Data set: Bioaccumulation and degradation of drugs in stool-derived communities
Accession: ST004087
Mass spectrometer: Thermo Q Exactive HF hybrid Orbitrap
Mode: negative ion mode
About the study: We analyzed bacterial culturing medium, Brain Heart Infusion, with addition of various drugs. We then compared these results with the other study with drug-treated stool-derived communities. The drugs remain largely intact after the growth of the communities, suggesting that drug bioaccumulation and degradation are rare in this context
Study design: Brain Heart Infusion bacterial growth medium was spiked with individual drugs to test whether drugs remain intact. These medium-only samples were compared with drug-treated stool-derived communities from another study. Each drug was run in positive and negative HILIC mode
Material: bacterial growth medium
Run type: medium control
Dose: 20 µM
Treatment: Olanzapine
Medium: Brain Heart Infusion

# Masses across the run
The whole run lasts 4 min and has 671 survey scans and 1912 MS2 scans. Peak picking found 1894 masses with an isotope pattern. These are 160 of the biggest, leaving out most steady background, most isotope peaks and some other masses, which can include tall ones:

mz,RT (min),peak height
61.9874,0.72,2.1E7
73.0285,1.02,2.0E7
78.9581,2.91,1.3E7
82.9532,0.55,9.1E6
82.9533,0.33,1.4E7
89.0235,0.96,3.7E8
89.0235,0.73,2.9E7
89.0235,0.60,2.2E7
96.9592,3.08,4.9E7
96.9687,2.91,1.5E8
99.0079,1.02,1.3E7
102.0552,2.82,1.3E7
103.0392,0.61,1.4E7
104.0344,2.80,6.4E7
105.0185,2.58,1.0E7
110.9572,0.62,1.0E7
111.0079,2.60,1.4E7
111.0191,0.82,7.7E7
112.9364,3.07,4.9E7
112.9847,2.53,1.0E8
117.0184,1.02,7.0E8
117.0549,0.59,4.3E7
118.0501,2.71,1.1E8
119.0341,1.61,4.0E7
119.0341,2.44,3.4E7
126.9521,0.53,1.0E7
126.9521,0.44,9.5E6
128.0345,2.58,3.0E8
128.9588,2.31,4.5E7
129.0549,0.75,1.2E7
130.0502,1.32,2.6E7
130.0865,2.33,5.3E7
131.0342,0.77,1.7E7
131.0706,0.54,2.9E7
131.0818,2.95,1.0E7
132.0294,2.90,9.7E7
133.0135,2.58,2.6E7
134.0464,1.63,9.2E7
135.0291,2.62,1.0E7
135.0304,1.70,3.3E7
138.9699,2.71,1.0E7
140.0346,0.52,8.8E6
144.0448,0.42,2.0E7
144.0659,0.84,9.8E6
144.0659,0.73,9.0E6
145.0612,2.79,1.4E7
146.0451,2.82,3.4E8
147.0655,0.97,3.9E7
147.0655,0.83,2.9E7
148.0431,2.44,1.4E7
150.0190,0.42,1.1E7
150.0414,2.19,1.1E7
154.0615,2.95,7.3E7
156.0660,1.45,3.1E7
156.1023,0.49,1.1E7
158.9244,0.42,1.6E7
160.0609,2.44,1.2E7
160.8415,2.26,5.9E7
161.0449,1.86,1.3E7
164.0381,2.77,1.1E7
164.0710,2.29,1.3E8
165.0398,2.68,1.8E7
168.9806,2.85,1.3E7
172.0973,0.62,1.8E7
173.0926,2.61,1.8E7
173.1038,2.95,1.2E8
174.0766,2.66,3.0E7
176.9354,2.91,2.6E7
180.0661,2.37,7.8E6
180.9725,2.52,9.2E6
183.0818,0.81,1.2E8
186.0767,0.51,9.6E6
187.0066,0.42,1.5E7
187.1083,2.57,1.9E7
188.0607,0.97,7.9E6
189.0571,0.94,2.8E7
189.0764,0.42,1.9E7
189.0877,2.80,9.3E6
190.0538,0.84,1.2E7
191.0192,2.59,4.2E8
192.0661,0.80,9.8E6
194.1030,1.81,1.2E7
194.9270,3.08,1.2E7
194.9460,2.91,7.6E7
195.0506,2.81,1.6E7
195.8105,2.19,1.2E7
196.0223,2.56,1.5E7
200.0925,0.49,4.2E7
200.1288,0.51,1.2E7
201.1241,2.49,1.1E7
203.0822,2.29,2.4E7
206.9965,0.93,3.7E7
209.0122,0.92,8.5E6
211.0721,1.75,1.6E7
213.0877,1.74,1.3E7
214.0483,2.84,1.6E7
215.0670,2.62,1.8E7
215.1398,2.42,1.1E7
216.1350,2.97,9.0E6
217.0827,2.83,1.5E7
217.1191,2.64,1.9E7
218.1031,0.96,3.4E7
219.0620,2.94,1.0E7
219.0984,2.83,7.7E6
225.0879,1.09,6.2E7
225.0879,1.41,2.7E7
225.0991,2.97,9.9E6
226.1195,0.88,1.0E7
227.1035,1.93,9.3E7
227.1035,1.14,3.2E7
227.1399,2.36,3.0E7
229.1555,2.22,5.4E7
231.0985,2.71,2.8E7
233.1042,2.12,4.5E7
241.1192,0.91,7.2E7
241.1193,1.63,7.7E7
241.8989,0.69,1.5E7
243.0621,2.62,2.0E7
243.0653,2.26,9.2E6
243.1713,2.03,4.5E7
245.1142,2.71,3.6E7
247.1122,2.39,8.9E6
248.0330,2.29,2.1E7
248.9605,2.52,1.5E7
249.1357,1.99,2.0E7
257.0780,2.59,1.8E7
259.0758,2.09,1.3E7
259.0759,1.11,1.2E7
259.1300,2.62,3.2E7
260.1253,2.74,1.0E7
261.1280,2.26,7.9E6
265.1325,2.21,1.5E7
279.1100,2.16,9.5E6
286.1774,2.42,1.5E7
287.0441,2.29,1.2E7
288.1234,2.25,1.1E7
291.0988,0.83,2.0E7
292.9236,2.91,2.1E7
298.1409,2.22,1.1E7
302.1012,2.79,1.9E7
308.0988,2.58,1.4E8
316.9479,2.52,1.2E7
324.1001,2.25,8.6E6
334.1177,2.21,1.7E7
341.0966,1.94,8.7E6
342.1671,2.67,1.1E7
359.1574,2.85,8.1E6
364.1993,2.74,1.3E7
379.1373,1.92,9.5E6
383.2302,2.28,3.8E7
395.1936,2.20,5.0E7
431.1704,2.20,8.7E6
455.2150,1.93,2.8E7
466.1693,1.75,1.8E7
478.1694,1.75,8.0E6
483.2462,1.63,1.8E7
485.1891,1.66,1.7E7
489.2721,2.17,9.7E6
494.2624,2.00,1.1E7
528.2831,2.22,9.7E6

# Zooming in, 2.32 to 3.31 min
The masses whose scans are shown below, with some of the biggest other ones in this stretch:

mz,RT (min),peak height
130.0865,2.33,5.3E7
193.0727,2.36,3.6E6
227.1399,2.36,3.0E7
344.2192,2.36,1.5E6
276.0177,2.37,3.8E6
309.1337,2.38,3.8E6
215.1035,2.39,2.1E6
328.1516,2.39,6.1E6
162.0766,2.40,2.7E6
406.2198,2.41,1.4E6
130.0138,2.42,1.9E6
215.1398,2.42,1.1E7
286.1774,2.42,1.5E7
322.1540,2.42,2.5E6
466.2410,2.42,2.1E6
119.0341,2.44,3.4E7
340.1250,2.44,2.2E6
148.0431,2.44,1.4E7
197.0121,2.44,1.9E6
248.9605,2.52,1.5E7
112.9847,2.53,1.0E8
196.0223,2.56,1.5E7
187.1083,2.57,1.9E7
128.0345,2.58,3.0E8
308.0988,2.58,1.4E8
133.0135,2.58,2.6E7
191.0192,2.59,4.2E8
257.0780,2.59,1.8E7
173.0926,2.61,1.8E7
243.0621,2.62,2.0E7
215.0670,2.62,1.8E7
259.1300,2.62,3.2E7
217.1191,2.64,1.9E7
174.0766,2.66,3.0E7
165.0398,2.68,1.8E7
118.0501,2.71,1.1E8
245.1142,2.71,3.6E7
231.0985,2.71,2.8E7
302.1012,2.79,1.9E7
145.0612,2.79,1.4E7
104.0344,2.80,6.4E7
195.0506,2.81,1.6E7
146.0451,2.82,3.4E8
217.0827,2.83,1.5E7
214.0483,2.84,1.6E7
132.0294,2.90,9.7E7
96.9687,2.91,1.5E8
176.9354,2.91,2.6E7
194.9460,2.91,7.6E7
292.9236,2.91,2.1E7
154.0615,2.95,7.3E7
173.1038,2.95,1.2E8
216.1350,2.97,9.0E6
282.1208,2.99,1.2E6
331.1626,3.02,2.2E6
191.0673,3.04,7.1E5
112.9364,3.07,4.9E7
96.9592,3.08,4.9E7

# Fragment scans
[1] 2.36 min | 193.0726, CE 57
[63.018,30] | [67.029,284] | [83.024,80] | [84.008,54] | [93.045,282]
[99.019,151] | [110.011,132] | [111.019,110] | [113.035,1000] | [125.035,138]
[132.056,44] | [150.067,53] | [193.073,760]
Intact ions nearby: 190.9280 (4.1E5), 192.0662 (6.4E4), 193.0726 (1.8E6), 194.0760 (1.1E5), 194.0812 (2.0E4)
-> Assigned product ions: 125.035 C5H5N2O2-, 113.035 C4H5N2O2-, 111.019 C4H3N2O2-, 99.019 C3H3N2O2-, 93.045 C5H5N2-, 67.029 C3H3N2-. Tentatively Cyclo(-Gly-His), O=C1CNC(=O)C(Cc2cnc[nH]2)N1 or a related isomer (C8H10N4O2, [M-H]-). Likely class: Carboxylic acids and derivatives.

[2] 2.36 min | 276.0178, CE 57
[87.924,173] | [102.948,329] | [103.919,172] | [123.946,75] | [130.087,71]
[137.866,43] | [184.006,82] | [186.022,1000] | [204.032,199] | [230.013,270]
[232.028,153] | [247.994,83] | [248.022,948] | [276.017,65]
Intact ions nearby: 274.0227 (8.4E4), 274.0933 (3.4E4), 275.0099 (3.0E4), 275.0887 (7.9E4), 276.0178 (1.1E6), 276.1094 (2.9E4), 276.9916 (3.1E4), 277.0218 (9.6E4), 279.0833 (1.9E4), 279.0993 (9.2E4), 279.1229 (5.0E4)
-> Losses from the precursor: CO to 248.022, CO2 to 232.028, CH2O2 to 230.013. Best ion formula, uncertain: C9H10NO7S-.

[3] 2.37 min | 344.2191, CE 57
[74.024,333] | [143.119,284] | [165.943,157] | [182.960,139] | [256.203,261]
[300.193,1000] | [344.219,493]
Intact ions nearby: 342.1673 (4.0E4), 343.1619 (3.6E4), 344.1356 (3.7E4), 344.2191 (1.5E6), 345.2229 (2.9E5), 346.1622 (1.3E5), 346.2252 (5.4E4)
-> C16H30N3O5-; most likely C16H31N3O5 as [M-H]-. No structure assigned. This scan alone may not settle the call.
Structure candidates for C16H31N3O5 [M-H]-, most likely first: 0.07 Ile-Ile-Thr, CCC(C)C(N)C(=O)NC(C(=O)NC(C(=O)O)C(C)O)C(C)CC; 0.05 Ile-Leu-Thr, CCC(C)C(N)C(=O)NC(CC(C)C)C(=O)NC(C(=O)O)C(C)O; 0.05 Leu-Leu-Thr, CC(C)CC(N)C(=O)NC(CC(C)C)C(=O)NC(C(=O)O)C(C)O; 0.05 Leu-Ile-Thr, CCC(C)C(NC(=O)C(N)CC(C)C)C(=O)NC(C(=O)O)C(C)O; 0.78 not listed

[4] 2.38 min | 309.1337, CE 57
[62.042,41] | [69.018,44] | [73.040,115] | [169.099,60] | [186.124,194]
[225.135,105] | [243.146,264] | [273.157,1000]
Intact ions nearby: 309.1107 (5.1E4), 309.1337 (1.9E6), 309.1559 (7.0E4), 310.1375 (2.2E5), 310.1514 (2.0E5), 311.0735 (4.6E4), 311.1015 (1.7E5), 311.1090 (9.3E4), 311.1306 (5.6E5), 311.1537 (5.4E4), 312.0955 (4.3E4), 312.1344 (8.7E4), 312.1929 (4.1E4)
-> Losses from the precursor: HCl to 273.157. C11H22ClN4O4-; most likely C11H22N4O4 as [M+Cl]-. No structure assigned.
Structure candidates for C11H22N4O4 [M+Cl]-, most likely first: 0.15 CC(C)CC(NC(=O)C(N)CO)C(=O)NCC(N)=O; 0.06 CCC(C)C(NC(=O)C(N)CO)C(=O)NCC(N)=O (in silico); 0.79 not listed

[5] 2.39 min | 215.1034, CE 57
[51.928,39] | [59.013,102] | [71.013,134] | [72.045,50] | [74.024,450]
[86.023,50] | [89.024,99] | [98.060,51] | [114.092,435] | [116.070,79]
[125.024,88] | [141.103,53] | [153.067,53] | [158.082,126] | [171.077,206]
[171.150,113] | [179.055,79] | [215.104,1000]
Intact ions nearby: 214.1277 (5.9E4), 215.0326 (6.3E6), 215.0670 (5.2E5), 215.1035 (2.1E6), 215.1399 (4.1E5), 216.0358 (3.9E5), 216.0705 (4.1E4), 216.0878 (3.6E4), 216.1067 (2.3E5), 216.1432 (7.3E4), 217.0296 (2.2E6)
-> C9H15N2O4-; most likely C9H16N2O4 as [M-H]-. No structure assigned. Likely class: Carboxylic acids and derivatives. The spectrum may be mixed.

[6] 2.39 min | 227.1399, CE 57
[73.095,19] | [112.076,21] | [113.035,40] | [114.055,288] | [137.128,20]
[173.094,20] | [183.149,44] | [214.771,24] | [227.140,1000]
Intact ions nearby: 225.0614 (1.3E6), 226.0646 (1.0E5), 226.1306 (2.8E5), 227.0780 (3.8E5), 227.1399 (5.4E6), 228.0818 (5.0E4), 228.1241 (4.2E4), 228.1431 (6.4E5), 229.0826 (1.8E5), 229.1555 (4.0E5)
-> Losses from the precursor: CO2 to 183.149. Fragment formulas: 183.149 C10H19N2O-, 114.055 C5H8NO2-. Likely Leucylproline, CC(C)CC(N)C(=O)N1CCCC1C(=O)O or a close isomer (C11H20N2O3, [M-H]-). Likely class: Carboxylic acids and derivatives.

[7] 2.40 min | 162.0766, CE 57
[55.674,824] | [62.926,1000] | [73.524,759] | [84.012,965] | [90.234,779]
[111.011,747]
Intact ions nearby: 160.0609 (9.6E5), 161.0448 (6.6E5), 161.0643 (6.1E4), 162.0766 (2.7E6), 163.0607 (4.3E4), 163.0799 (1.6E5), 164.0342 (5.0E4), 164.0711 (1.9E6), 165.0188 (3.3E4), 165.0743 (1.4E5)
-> Best ion formula, uncertain: C6H12NO4-. This ion alone may not settle the call. Much of the strong signal is not assigned to this ion.

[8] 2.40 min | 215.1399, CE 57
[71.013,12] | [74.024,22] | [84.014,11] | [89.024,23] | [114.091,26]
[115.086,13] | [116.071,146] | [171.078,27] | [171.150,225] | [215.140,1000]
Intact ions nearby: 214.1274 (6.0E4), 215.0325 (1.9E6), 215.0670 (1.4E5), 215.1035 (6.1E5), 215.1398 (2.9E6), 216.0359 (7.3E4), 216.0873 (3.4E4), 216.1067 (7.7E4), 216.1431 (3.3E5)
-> Losses from the precursor: CO2 to 171.150. Assigned product ions: 171.150 C9H19N2O-, 171.078 C7H11N2O3-, 116.071 C5H10NO2-, 114.091 C6H12NO-. Tentatively Valylvaline, CC(C)C(N)C(=O)NC(C(=O)O)C(C)C or a related isomer (C10H20N2O3, [M-H]-). Likely class: Carboxylic acids and derivatives.

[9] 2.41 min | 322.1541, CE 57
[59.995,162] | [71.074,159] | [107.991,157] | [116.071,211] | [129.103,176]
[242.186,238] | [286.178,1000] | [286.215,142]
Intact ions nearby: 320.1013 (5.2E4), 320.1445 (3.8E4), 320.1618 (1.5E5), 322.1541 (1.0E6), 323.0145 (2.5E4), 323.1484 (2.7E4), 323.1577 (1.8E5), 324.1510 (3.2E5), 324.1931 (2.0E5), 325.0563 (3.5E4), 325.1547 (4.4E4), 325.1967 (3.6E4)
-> Peaks explained: 242.186 C12H24N3O2-, 129.103 C6H13N2O-, 116.071 C5H10NO2-. C13H25ClN3O4-; most likely C13H25N3O4 as [M+Cl]-. No structure assigned.

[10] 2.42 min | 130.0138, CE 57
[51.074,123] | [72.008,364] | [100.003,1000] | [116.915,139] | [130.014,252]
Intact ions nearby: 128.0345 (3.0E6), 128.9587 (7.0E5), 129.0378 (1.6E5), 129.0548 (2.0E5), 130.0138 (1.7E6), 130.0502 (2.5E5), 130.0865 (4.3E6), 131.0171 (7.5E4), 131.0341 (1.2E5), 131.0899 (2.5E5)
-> Losses from the precursor: CH2O to 100.003. Fragments: 100.003 C3H2NO3-, 72.008 C2H2NO2-. C4H4NO4-; most likely C4H5NO4 as [M-H]-. No structure assigned. The spectrum may be mixed.

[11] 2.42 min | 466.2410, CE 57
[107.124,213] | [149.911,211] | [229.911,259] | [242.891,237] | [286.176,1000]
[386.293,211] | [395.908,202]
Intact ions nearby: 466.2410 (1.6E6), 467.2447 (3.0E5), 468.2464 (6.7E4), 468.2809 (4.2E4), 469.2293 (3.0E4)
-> Losses from the precursor: C6H12O6 to 286.176. Best ion formula, uncertain: C17H41NO11P-. This ion alone may not settle the call. Much of the strong signal is not assigned to this ion.

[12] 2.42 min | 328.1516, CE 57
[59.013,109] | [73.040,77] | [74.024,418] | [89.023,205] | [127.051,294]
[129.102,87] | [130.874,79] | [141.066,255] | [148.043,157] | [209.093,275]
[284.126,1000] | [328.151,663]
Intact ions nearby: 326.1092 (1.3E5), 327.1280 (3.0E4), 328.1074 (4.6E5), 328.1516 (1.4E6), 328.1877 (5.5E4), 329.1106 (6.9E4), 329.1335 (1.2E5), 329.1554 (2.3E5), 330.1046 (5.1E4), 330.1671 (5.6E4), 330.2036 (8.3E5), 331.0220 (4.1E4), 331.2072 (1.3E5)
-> Likely metal adduct ion.

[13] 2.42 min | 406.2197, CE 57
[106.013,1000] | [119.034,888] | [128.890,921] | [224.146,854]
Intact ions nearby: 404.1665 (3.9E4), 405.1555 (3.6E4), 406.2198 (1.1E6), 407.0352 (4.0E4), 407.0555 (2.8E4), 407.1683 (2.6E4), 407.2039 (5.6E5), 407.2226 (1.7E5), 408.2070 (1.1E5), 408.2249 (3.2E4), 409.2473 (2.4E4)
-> Best ion formula, uncertain: C15H37NO9P-. This scan alone may not settle the call.

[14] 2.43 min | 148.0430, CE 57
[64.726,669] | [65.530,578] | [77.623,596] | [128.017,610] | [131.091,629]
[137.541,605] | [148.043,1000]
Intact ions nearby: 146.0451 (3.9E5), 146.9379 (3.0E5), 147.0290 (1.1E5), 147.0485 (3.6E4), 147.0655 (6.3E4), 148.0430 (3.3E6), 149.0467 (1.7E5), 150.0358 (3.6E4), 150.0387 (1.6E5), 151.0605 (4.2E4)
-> Best ion formula, uncertain: C5H10NO2S-. This scan alone may not settle the call. Much of the strong signal is not assigned to this ion.

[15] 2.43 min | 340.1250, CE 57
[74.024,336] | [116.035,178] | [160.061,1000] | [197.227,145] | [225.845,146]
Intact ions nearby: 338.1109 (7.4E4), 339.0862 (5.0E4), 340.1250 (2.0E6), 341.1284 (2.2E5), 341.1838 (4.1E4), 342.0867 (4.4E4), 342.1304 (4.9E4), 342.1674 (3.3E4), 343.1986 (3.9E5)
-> Losses from the precursor: C6H12O6 to 160.061.

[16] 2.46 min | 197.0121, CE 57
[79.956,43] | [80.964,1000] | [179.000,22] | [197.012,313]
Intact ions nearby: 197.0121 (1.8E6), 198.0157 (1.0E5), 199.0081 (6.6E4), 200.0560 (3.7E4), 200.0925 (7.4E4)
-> C5H9O6S-; most likely C5H10O6S as [M-H]-. No structure assigned.
Structure candidates for C5H10O6S [M-H]-, most likely first: 0.09 2-hydroxy-5-sulfopentanoic acid, O=C(O)C(O)CCCS(=O)(=O)O; 0.04 5-hydroxy-3-sulfopentanoic acid, O=C(O)CC(CCO)S(=O)(=O)O; 0.03 3-hydroxy-4-methoxy-4-oxobutane-1-sulfonic acid, COC(=O)C(O)CCS(=O)(=O)O; 0.03 O=C(O)CCCC(O)S(=O)(=O)O (in silico); 0.81 not listed

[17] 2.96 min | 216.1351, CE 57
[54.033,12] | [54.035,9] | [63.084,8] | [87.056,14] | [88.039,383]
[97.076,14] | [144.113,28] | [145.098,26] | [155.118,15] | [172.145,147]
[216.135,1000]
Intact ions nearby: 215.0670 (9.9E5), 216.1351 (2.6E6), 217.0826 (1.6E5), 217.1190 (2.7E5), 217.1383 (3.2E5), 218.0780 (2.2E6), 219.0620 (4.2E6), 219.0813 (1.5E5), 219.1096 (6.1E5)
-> Losses from the precursor: CO2 to 172.145. Likely lysyl-alanine, CC(NC(=O)C(N)CCCCN)C(=O)O or a close isomer (C9H19N3O3, [M-H]-). Likely class: Carboxylic acids and derivatives.

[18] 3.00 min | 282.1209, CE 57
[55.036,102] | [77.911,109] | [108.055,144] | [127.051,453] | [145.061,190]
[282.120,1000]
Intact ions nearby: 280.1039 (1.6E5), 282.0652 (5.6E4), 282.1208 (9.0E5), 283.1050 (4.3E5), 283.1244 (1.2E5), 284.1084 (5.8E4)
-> C11H16N5O4-; most likely C11H17N5O4 as [M-H]-. No structure assigned. Likely class: Carboxylic acids and derivatives.
Structure candidates for C11H17N5O4 [M-H]-, most likely first: 0.14 glutaminylhistidine, NC(=O)CCC(N)C(=O)NC(Cc1cnc[nH]1)C(=O)O; 0.04 Histidylglutamine, NC(=O)CCC(NC(=O)C(N)Cc1c[nH]cn1)C(=O)O; 0.82 not listed

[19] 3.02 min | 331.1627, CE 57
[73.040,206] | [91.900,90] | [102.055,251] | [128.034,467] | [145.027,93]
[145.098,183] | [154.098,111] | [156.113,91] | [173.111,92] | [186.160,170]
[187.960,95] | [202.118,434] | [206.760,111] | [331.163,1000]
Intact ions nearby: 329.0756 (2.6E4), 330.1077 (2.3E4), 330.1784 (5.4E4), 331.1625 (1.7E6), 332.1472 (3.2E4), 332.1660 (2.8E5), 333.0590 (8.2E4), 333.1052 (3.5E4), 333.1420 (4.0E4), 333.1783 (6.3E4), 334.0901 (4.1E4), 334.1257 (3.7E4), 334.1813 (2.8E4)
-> Losses from the precursor: C5H7NO3 to 202.118. C13H23N4O6-; most likely C13H24N4O6 as [M-H]-. No structure assigned. This scan alone may not settle the call.
Structure candidates for C13H24N4O6 [M-H]-, most likely first: 0.39 Gly-Lys-Glu, NCCCCC(NC(=O)CN)C(=O)NC(CCC(=O)O)C(=O)O; 0.61 not listed

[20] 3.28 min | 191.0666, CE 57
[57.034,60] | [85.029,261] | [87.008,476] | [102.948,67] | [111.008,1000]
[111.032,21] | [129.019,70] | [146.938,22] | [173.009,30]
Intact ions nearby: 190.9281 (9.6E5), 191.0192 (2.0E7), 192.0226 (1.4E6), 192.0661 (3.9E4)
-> Best ion formula, uncertain: C6H11N2O5-. The spectrum may be mixed.

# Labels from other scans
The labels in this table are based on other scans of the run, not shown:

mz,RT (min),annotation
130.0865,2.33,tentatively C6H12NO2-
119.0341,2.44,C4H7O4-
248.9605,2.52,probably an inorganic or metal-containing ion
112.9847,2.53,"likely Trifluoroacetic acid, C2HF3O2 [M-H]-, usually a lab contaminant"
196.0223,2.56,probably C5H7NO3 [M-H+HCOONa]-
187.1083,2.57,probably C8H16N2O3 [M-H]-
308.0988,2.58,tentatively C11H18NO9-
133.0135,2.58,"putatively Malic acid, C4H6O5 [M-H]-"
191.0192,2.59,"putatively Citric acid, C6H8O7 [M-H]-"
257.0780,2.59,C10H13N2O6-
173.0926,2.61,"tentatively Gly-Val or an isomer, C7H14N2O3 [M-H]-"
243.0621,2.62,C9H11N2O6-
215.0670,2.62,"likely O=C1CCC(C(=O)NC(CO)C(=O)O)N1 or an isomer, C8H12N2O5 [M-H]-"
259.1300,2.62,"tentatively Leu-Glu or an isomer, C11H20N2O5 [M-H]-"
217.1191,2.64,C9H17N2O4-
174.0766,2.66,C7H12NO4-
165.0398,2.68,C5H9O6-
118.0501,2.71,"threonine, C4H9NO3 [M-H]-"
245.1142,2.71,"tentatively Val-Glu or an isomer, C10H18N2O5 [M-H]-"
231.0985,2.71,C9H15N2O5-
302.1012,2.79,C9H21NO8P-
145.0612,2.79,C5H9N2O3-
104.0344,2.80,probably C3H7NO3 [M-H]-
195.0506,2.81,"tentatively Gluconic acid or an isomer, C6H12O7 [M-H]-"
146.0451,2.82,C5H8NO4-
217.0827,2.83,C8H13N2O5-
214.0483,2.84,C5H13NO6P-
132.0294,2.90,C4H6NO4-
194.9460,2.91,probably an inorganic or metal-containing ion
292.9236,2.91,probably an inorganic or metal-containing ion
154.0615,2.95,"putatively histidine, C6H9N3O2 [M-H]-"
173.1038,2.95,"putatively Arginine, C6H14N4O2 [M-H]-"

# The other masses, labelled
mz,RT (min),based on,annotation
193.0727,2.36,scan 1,"tentatively Cyclo(-Gly-His) or an isomer, C8H10N4O2 [M-H]-"
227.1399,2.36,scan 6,"likely Leucylproline or an isomer, C11H20N2O3 [M-H]-"
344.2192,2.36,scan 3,probably C16H31N3O5 [M-H]-
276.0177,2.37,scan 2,tentatively C9H10NO7S-
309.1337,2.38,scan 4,probably C11H22N4O4 [M+Cl]-
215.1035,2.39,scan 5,probably C9H16N2O4 [M-H]- (the spectrum may be mixed)
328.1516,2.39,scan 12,probably a metal adduct ion
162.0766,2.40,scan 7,tentatively C6H12NO4- (the spectrum may be mixed)
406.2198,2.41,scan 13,tentatively C15H37NO9P-
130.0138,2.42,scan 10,probably C4H5NO4 [M-H]- (the spectrum may be mixed)
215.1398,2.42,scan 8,"tentatively Valylvaline or an isomer, C10H20N2O3 [M-H]-"
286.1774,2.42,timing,probably [M-H]- of the molecule that gives 322.1540 (C13H25N3O4)
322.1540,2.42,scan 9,probably C13H25N3O4 [M+Cl]-
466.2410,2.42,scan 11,tentatively C17H41NO11P- (the spectrum may be mixed)
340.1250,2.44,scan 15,unknown
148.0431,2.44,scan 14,tentatively C5H10NO2S- (the spectrum may be mixed)
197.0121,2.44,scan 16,probably C5H10O6S [M-H]-
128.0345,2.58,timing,probably [M-H]- of the molecule that gives 196.0223 (C5H7NO3)
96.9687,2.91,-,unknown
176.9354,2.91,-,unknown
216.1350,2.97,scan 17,"likely lysyl-alanine or an isomer, C9H19N3O3 [M-H]-"
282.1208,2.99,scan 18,probably C11H17N5O4 [M-H]-
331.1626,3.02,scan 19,probably C13H24N4O6 [M-H]-
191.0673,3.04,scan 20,tentatively C6H11N2O5- (the spectrum may be mixed)
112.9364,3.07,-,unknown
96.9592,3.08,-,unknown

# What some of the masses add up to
- At 2.42 min, 2 masses probably come from one molecule, C13H25N3O4: 322.1540 [M+Cl]- and 286.1774 [M-H]-.
- At 2.56 min, 2 masses probably come from one molecule, C5H7NO3: 196.0223 [M-H+HCOONa]- and 128.0345 [M-H]-.